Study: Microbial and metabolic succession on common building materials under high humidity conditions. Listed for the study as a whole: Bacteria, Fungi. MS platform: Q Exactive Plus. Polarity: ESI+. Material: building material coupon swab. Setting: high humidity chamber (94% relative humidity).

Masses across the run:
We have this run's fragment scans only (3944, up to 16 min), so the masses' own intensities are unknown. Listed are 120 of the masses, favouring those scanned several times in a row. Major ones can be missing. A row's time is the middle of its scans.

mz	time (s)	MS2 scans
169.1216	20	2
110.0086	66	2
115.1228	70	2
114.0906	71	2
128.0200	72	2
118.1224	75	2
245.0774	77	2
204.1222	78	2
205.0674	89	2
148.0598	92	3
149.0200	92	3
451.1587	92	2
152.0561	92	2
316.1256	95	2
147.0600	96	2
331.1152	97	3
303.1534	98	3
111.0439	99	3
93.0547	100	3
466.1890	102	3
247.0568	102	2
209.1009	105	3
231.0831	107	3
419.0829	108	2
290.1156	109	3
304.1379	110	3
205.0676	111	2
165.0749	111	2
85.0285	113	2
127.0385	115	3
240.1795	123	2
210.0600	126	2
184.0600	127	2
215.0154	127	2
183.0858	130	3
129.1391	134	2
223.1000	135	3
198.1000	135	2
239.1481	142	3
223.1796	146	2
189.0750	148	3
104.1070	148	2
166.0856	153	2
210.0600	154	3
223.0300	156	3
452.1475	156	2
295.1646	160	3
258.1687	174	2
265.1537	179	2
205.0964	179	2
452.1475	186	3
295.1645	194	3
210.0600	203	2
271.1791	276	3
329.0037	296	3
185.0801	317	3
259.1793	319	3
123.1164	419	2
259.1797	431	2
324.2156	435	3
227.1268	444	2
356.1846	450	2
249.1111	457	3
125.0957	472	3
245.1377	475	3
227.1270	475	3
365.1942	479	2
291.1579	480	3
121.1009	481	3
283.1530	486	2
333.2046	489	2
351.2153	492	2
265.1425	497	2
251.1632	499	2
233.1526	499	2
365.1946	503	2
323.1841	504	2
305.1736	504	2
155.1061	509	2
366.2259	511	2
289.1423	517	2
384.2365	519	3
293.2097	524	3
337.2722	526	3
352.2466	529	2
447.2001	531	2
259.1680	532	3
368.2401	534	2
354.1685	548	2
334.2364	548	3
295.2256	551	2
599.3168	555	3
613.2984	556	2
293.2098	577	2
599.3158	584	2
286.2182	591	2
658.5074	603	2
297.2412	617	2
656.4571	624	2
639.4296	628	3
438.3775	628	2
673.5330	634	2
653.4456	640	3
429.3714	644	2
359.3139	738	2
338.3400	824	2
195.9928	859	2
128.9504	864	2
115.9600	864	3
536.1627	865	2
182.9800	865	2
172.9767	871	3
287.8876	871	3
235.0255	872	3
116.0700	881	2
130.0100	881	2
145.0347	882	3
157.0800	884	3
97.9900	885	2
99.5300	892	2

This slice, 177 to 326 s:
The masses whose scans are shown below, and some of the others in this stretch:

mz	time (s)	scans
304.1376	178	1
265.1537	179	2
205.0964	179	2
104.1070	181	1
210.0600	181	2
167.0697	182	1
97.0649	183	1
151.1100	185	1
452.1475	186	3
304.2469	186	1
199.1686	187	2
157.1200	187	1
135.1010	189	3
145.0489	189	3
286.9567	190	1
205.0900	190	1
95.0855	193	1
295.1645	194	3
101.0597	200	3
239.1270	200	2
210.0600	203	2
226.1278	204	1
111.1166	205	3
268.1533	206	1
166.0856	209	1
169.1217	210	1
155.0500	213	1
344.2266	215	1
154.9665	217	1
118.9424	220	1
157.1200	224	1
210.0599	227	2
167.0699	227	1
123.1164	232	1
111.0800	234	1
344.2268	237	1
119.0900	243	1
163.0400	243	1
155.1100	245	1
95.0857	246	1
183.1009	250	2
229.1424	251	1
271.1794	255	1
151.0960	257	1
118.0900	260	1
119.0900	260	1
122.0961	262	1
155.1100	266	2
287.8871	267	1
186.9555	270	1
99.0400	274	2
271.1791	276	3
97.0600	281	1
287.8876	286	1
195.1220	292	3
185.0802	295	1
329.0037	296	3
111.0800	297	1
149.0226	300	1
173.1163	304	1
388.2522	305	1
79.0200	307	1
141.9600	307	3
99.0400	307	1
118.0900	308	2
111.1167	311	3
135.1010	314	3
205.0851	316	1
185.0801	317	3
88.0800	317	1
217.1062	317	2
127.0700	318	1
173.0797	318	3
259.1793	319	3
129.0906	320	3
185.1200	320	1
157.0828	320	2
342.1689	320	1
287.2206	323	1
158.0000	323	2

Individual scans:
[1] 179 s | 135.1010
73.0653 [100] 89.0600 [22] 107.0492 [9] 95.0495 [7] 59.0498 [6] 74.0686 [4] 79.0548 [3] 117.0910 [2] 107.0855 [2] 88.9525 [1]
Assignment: The ion is C6H15O3+. (p = 1.00). Class: Organooxygen compounds.
Assigned peaks:
59.0498 = C3H7O+
73.0653 = C4H9O+
89.0600 = C4H9O2+

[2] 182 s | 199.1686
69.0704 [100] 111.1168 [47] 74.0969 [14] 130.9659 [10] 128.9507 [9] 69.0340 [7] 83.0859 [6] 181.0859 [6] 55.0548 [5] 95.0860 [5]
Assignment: The ion is C12H23O2+. (p = 1.00).
Assigned peaks:
55.0548 = C4H7+
69.0340 = C4H5O+
69.0704 = C5H9+
83.0859 = C6H11+
95.0860 = C7H11+
111.1168 = C8H15+

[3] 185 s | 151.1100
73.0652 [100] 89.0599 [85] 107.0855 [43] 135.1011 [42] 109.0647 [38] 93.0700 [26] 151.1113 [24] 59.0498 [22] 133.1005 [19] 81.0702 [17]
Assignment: The ion is C10H15O+. (p = 0.92).
Assigned peaks:
59.0498 = C3H7O+
73.0652 = C4H9O+
81.0702 = C6H9+
93.0700 = C7H9+
107.0855 = C8H11+
109.0647 = C7H9O+
133.1005 = C10H13+
151.1113 = precursor

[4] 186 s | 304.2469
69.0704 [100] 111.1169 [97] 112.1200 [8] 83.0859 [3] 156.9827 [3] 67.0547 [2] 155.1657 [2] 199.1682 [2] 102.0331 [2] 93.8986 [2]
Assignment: The ion is C16H34NO4+. (p = 1.00). Class: Carboxylic acids and derivatives.
Assigned peaks:
69.0704 = C5H9+
111.1169 = C8H15+

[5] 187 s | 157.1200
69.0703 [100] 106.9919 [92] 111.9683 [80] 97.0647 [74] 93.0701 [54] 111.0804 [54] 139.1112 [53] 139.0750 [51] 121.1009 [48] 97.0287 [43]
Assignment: The ion is C9H17O2+. (p = 0.92).
Assigned peaks:
69.0703 = C5H9+
93.0701 = C7H9+
97.0647 = C6H9O+
111.0804 = C7H11O+
121.1009 = C9H13+
139.1112 = C9H15O+

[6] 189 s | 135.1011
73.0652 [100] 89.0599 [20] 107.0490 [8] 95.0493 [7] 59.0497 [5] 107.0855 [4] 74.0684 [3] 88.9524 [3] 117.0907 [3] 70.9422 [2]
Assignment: The ion is C6H15O3+. (p = 1.00). Class: Organooxygen compounds.
Assigned peaks:
59.0497 = C3H7O+
73.0652 = C4H9O+
89.0599 = C4H9O2+

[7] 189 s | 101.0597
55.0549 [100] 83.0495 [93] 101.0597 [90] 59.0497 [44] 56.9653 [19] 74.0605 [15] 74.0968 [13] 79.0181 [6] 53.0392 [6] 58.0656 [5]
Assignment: Likely formula C5H8O2 ([M+H]+, ion C5H9O2+). (p = 0.99).
Possible structures for C5H8O2 [M+H]+ (probability):
Acetylacetone, CC(=O)CC(C)=O: 0.35
4-Oxopentanal, CC(=O)CCC=O: 0.10
Glutaraldehyde, O=CCCCC=O: 0.09
not listed: 0.46
Assigned peaks:
53.0392 = C4H5+
55.0549 = C4H7+
59.0497 = C3H7O+
83.0495 = C5H7O+
101.0597 = precursor

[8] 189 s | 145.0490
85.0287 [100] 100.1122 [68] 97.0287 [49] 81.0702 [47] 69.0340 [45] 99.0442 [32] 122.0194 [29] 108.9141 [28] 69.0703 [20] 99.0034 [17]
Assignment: The ion is C6H9O4+. Possibly formed in the source. (p = 0.99).
Assigned peaks:
69.0340 = C4H5O+
85.0287 = C4H5O2+
97.0287 = C5H5O2+
99.0442 = C5H7O2+

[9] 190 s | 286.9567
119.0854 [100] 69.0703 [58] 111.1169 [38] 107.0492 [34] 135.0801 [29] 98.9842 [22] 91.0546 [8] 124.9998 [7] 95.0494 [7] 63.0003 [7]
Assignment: Small ions: 69.0703 C5H9+. Formula: undetermined. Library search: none.

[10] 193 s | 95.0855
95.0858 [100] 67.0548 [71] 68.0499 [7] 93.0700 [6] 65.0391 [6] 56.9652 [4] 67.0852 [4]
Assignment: The ion is C7H11+. (p = 0.90).
Assigned peaks:
65.0391 = C5H5+
67.0548 = C5H7+
95.0858 = precursor

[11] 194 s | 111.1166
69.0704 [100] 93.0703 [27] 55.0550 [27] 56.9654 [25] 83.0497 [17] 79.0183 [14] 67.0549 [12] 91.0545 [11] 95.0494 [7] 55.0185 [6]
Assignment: The ion is C8H15+. (p = 1.00).
Assigned peaks:
55.0550 = C4H7+
67.0549 = C5H7+
69.0704 = C5H9+

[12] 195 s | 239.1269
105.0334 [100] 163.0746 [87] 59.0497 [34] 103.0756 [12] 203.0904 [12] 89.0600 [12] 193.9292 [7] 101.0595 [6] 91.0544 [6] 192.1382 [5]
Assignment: Likely formula C13H18O4 ([M+H]+, ion C13H19O4+). (p = 0.97).
Possible structures for C13H18O4 [M+H]+ (probability):
2-[2-(2-methoxyethoxy)ethoxy]-1-phenylethanone, COCCOCCOCC(=O)c1ccccc1: 0.14
1-(2-hydroxypropoxy)propan-2-yl benzoate, CC(O)COCC(C)OC(=O)c1ccccc1: 0.09
not listed: 0.77
Assigned peaks:
59.0497 = C3H7O+
89.0600 = C4H9O2+
91.0544 = C7H7+
101.0595 = C5H9O2+
103.0756 = C5H11O2+
105.0334 = C7H5O+
163.0746 = C10H11O2+

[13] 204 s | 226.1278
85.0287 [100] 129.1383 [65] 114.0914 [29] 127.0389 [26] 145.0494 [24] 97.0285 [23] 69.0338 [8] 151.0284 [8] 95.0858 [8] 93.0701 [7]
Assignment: The ion is C8H20NO6+. (p = 1.00). Class: Organooxygen compounds.
Assigned peaks:
69.0338 = C4H5O+
85.0287 = C4H5O2+
93.0701 = C7H9+
95.0858 = C7H11+
97.0285 = C5H5O2+
127.0389 = C6H7O3+
145.0494 = C6H9O4+

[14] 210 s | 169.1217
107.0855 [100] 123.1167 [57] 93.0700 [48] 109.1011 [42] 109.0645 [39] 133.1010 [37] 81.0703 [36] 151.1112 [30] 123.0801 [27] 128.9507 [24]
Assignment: Likely formula C10H16O2 ([M+H]+, ion C10H17O2+). (p = 0.95).
Assigned peaks:
81.0703 = C6H9+
93.0700 = C7H9+
107.0855 = C8H11+
109.0645 = C7H9O+
109.1011 = C8H13+
123.0801 = C8H11O+
123.1167 = C9H15+
133.1010 = C10H13+
151.1112 = C10H15O+

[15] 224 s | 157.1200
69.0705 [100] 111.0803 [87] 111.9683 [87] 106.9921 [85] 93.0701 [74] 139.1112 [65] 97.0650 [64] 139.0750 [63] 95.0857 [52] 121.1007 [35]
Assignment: The ion is C9H17O2+. (p = 0.92).
Assigned peaks:
69.0705 = C5H9+
93.0701 = C7H9+
95.0857 = C7H11+
97.0650 = C6H9O+
111.0803 = C7H11O+
121.1007 = C9H13+
139.1112 = C9H15O+

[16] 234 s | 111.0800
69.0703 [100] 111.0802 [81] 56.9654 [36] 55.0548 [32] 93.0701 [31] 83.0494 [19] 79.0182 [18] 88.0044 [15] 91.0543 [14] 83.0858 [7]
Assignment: The ion is C7H11O+. (p = 0.99).
Possible structures for C7H10O [M+H]+ (probability):
4-methylhexa-3,5-dien-2-one, C=CC(C)=CC(C)=O: 0.05
hepta-3,5-dien-2-one, CC=CC=CC(C)=O: 0.05
not listed: 0.90
Assigned peaks:
55.0548 = C4H7+
69.0703 = C5H9+
83.0494 = C5H7O+
83.0858 = C6H11+
93.0701 = C7H9+
111.0802 = precursor

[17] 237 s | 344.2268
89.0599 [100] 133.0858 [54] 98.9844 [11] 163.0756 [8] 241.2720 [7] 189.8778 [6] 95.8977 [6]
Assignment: C14H30O8, seen as [M+NH4]+; assigned to heptaethylene glycol, OCCOCCOCCOCCOCCOCCOCCO. (p = 0.92). Class: Organooxygen compounds.
Possible structures for C14H30O8 [M+NH4]+ (probability):
heptaethylene glycol, OCCOCCOCCOCCOCCOCCOCCO: 0.92
not listed: 0.08
Assigned peaks:
89.0599 = C4H9O2+ (piece *CCOCCO)
133.0858 = C6H13O3+ (piece *CCOCCOCCO)
163.0756 = C10H11O2+

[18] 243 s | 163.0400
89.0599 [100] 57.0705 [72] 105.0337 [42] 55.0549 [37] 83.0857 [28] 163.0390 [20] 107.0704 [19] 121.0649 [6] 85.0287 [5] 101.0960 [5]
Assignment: Small ions: 89.0599 C4H9O2+, 85.0287 C4H5O2+. Formula: undetermined. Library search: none.

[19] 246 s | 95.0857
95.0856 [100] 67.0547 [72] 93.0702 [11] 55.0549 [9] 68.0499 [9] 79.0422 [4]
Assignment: The ion is C7H11+. (p = 0.99).
Assigned peaks:
55.0549 = C4H7+
67.0547 = C5H7+
95.0856 = precursor

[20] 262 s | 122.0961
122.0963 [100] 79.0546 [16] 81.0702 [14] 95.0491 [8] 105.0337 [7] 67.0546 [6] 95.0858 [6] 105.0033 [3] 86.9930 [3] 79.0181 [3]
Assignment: The ion is C8H12N+. (p = 0.93).
Assigned peaks:
67.0546 = C5H7+
79.0546 = C6H7+
81.0702 = C6H9+
95.0858 = C7H11+
122.0963 = precursor

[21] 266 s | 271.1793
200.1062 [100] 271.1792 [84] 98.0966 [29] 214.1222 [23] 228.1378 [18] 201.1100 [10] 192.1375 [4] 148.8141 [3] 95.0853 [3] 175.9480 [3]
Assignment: The ion is C17H23N2O+. (p = 0.98).
Assigned peaks:
98.0966 = C6H12N+
192.1375 = C12H18NO+
200.1062 = C13H14NO+
214.1222 = C14H16NO+
228.1378 = C15H18NO+
271.1792 = precursor

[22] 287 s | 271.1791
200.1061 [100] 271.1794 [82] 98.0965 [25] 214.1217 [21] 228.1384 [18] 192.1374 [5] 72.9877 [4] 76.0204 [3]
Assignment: The ion is C17H23N2O+. (p = 0.98).
Assigned peaks:
98.0965 = C6H12N+
192.1374 = C12H18NO+
200.1061 = C13H14NO+
214.1217 = C14H16NO+
228.1384 = C15H18NO+
271.1794 = precursor

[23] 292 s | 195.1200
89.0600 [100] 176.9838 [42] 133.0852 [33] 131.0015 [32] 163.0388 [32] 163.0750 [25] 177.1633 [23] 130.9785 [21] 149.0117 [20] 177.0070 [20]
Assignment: Formula: undetermined. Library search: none.

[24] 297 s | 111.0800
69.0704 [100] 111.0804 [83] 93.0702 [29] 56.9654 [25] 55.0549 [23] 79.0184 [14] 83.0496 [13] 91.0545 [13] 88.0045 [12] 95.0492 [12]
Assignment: The ion is C7H11O+. (p = 0.99).
Assigned peaks:
55.0549 = C4H7+
69.0704 = C5H9+
83.0496 = C5H7O+
93.0702 = C7H9+
95.0492 = C6H7O+
111.0804 = precursor

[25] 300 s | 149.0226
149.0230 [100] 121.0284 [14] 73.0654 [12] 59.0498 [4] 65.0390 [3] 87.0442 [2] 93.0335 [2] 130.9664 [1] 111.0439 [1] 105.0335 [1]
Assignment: The ion is C8H5O3+. (p = 1.00).
Assigned peaks:
65.0390 = C5H5+
93.0335 = C6H5O+
105.0335 = C7H5O+
121.0284 = C7H5O2+
149.0230 = precursor

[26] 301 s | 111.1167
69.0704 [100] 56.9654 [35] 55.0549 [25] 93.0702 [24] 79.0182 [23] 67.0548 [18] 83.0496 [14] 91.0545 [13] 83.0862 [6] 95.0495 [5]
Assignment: The ion is C8H15+. (p = 1.00).
Assigned peaks:
55.0549 = C4H7+
67.0548 = C5H7+
69.0704 = C5H9+
83.0862 = C6H11+

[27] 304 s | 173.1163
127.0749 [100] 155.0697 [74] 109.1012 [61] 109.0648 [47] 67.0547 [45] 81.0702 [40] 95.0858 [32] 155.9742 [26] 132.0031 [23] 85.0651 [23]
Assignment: Likely formula C9H16O3 ([M+H]+, ion C9H17O3+). (p = 0.93).
Assigned peaks:
67.0547 = C5H7+
81.0702 = C6H9+
85.0651 = C5H9O+
95.0858 = C7H11+
109.0648 = C7H9O+
109.1012 = C8H13+
127.0749 = C7H11O2+

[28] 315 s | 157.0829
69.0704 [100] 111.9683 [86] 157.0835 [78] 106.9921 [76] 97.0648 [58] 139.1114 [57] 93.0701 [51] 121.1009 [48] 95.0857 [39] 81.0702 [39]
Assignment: The ion is C6H14NaO3+. This ion alone may not settle the call. Some main peaks are unassigned, so the spectrum may be mixed.

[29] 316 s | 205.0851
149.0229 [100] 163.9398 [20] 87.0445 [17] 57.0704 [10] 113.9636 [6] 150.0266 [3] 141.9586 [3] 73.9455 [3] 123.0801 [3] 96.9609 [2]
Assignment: Tentatively Monobutyl phthalate, CCCCOC(=O)c1ccccc1C(=O)O (C12H14O4, [M+H-H2O]+). (p = 0.65).
Possible structures for C12H14O4 [M+H-H2O]+ (probability):
Monobutyl phthalate, CCCCOC(=O)c1ccccc1C(=O)O: 0.65
not listed: 0.35
Assigned peaks:
57.0704 = C4H9+
87.0445 = C4H7O2+
149.0229 = C8H5O3+

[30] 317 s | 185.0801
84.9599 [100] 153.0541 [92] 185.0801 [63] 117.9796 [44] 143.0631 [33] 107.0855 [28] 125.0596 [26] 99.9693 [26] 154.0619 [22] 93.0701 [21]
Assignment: Likely formula C9H12O4 ([M+H]+, ion C9H13O4+).

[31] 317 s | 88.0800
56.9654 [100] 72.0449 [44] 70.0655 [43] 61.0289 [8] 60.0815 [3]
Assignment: Formula: undetermined. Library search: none.

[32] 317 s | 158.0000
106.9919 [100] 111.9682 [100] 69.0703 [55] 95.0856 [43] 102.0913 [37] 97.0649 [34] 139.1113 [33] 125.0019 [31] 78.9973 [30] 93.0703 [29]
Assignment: Formula: undetermined. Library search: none.

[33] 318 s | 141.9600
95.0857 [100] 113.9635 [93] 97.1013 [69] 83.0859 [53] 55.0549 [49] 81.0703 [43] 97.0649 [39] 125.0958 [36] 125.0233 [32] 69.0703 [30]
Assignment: Formula: undetermined. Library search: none.

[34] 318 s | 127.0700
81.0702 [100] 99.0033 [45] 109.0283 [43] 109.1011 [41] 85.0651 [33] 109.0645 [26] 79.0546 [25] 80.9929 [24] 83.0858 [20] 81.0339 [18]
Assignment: Formula: undetermined. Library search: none.

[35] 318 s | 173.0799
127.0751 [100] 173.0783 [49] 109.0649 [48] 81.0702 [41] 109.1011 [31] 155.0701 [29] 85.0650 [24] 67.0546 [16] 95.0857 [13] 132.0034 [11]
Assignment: The ion is C8H13O4+. (p = 1.00).
Assigned peaks:
67.0546 = C5H7+
81.0702 = C6H9+
85.0650 = C5H9O+
95.0857 = C7H11+
109.0649 = C7H9O+
127.0751 = C7H11O2+
155.0701 = C8H11O3+

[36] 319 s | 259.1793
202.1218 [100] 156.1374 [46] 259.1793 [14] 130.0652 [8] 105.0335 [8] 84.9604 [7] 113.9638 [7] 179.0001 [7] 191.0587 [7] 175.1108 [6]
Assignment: Ion formula probably C16H23N2O+. (p = 0.53).
Assigned peaks:
105.0335 = C7H5O+
130.0652 = C9H8N+
156.1374 = C9H18NO+
175.1108 = C12H15O+
202.1218 = C13H16NO+
259.1793 = precursor

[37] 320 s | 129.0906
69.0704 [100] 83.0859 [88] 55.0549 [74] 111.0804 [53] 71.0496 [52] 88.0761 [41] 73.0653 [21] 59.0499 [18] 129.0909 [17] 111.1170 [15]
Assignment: Losses from the precursor: H2O to 111.0804, CH2O2 to 83.0859, C2H4O2 to 69.0704. Small ions: 111.0804 C7H11O+, 88.0761 C4H10NO+, 83.0859 C6H11+, 73.0653 C4H9O+, 71.0496 C4H7O+, 69.0704 C5H9+, 59.0499 C3H7O+, 55.0549 C4H7+. Formula: undetermined. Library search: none.

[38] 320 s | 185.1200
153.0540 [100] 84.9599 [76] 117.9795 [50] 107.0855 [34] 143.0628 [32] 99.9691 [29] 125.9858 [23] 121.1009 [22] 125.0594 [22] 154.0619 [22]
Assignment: Formula: undetermined. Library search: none.

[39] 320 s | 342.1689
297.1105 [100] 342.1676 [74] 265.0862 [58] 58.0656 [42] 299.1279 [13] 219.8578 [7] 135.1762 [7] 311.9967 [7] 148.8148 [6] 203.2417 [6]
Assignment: The ion is C20H24NO4+. (p = 1.00). Class: Aporphines.
Assigned peaks:
58.0656 = C3H8N+
265.0862 = C17H13O3+
297.1105 = C18H17O4+
299.1279 = C18H19O4+
342.1676 = precursor

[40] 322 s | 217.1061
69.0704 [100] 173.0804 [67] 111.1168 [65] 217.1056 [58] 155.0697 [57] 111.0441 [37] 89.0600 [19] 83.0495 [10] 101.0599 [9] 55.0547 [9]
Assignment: Likely formula C10H16O5 ([M+H]+, ion C10H17O5+). (p = 0.88).
Assigned peaks:
55.0547 = C4H7+
69.0704 = C5H9+
83.0495 = C5H7O+
89.0600 = C4H9O2+
101.0599 = C5H9O2+
111.0441 = C6H7O2+
111.1168 = C8H15+
155.0697 = C8H11O3+
173.0804 = C8H13O4+
217.1056 = precursor

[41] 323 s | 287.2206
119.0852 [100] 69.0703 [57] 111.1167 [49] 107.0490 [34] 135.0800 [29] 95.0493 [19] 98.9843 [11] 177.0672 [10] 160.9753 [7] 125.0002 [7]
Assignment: Likely 2,2,4-Trimethyl-1,3-pentadienol diisobutyrate, CC(C)C(=O)OCC(C)(C)C(OC(=O)C(C)C)C(C)C (C16H30O4, [M+H]+). (p = 0.80).
Possible structures for C16H30O4 [M+H]+ (probability):
2,2,4-Trimethyl-1,3-pentadienol diisobutyrate, CC(C)C(=O)OCC(C)(C)C(OC(=O)C(C)C)C(C)C: 0.80
not listed: 0.20
Assigned peaks:
69.0703 = C5H9+
95.0493 = C6H7O+
107.0490 = C7H7O+
111.1167 = C8H15+
119.0852 = C9H11+
135.0800 = C9H11O+

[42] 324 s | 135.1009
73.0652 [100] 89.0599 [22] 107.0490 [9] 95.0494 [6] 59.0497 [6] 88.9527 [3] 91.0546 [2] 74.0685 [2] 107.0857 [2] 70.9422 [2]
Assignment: Likely 2-(2-Ethoxyethoxy)ethanol, CCOCCOCCO (C6H14O3, [M+H]+). (p = 0.80). Class: Organooxygen compounds.
Possible structures for C6H14O3 [M+H]+ (probability):
2-(2-Ethoxyethoxy)ethanol, CCOCCOCCO: 0.80
not listed: 0.20
Assigned peaks:
59.0497 = C3H7O+
73.0652 = C4H9O+ (piece *CCOCC)
89.0599 = C4H9O2+

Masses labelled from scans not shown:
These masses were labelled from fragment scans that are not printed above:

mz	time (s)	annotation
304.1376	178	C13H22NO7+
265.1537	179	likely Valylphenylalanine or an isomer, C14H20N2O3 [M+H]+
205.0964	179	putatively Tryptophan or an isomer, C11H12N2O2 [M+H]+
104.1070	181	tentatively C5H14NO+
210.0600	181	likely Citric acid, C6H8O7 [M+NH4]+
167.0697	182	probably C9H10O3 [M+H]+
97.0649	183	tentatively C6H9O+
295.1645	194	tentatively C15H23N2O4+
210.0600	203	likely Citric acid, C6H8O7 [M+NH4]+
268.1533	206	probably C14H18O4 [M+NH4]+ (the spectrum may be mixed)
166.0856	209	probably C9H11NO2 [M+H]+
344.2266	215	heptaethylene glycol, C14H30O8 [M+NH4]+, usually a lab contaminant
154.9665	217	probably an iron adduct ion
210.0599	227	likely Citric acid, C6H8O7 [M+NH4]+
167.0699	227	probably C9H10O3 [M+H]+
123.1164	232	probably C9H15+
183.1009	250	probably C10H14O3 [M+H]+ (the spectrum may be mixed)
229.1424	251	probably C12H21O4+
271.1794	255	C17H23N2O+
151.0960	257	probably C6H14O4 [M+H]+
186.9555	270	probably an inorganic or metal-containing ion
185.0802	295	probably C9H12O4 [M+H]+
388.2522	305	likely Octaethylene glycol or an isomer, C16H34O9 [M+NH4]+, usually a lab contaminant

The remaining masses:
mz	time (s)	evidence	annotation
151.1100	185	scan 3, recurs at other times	C10H15O+ (perhaps background, or a peak's tail)
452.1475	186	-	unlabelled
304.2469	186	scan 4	C16H34NO4+
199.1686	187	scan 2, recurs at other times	C12H23O2+ (perhaps background, or a peak's tail)
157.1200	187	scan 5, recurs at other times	C9H17O2+ (perhaps background, or a peak's tail)
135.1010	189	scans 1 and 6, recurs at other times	C6H15O3+ (perhaps background, or a peak's tail)
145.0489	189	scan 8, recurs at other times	C6H9O4+ (perhaps background, or a peak's tail)
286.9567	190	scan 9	unlabelled
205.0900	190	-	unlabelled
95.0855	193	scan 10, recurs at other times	C7H11+ (perhaps background, or a peak's tail)
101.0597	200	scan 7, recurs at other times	probably C5H8O2 [M+H]+ (perhaps background, or a peak's tail)
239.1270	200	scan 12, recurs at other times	probably C13H18O4 [M+H]+ (perhaps background, or a peak's tail)
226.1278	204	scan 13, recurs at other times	C8H20NO6+ (perhaps background, or a peak's tail)
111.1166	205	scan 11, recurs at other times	C8H15+ (perhaps background, or a peak's tail)
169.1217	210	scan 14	probably C10H16O2 [M+H]+
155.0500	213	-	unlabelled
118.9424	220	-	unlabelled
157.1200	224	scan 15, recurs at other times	C9H17O2+ (perhaps background, or a peak's tail)
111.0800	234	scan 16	C7H11O+
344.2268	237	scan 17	heptaethylene glycol, C14H30O8 [M+NH4]+, usually a lab contaminant
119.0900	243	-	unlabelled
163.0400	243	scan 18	unlabelled
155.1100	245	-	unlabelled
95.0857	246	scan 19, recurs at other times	C7H11+ (perhaps background, or a peak's tail)
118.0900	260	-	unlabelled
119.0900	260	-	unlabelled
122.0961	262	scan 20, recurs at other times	C8H12N+ (perhaps background, or a peak's tail)
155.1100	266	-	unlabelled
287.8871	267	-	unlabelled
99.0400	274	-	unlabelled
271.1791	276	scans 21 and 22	C17H23N2O+
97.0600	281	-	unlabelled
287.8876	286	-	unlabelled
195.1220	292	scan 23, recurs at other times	unlabelled (perhaps background, or a peak's tail)
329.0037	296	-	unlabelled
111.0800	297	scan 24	C7H11O+
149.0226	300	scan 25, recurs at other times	C8H5O3+ (perhaps background, or a peak's tail)
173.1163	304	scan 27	probably C9H16O3 [M+H]+
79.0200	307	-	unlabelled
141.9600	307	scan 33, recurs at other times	unlabelled (perhaps background, or a peak's tail)
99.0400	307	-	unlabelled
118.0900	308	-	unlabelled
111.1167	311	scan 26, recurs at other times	C8H15+ (perhaps background, or a peak's tail)
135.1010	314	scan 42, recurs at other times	likely 2-(2-Ethoxyethoxy)ethanol, C6H14O3 [M+H]+, usually a lab contaminant (perhaps background, or a peak's tail)
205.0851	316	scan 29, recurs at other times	tentatively Monobutyl phthalate, C12H14O4 [M+H-H2O]+, usually a lab contaminant (perhaps background, or a peak's tail)
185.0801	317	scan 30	probably C9H12O4 [M+H]+
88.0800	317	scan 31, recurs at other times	unlabelled (perhaps background, or a peak's tail)
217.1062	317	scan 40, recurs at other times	probably C10H16O5 [M+H]+ (perhaps background, or a peak's tail)
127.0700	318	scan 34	unlabelled
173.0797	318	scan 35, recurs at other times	C8H13O4+ (perhaps background, or a peak's tail)
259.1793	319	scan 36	tentatively C16H23N2O+
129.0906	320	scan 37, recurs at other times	unlabelled (perhaps background, or a peak's tail)
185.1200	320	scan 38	unlabelled
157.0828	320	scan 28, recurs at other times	probably C6H14NaO3+ (the spectrum may be mixed) (perhaps background, or a peak's tail)
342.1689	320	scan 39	C20H24NO4+
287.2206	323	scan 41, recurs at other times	likely 2,2,4-Trimethyl-1,3-pentadienol diisobutyrate, C16H30O4 [M+H]+, usually a lab contaminant (perhaps background, or a peak's tail)
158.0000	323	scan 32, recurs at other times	unlabelled (perhaps background, or a peak's tail)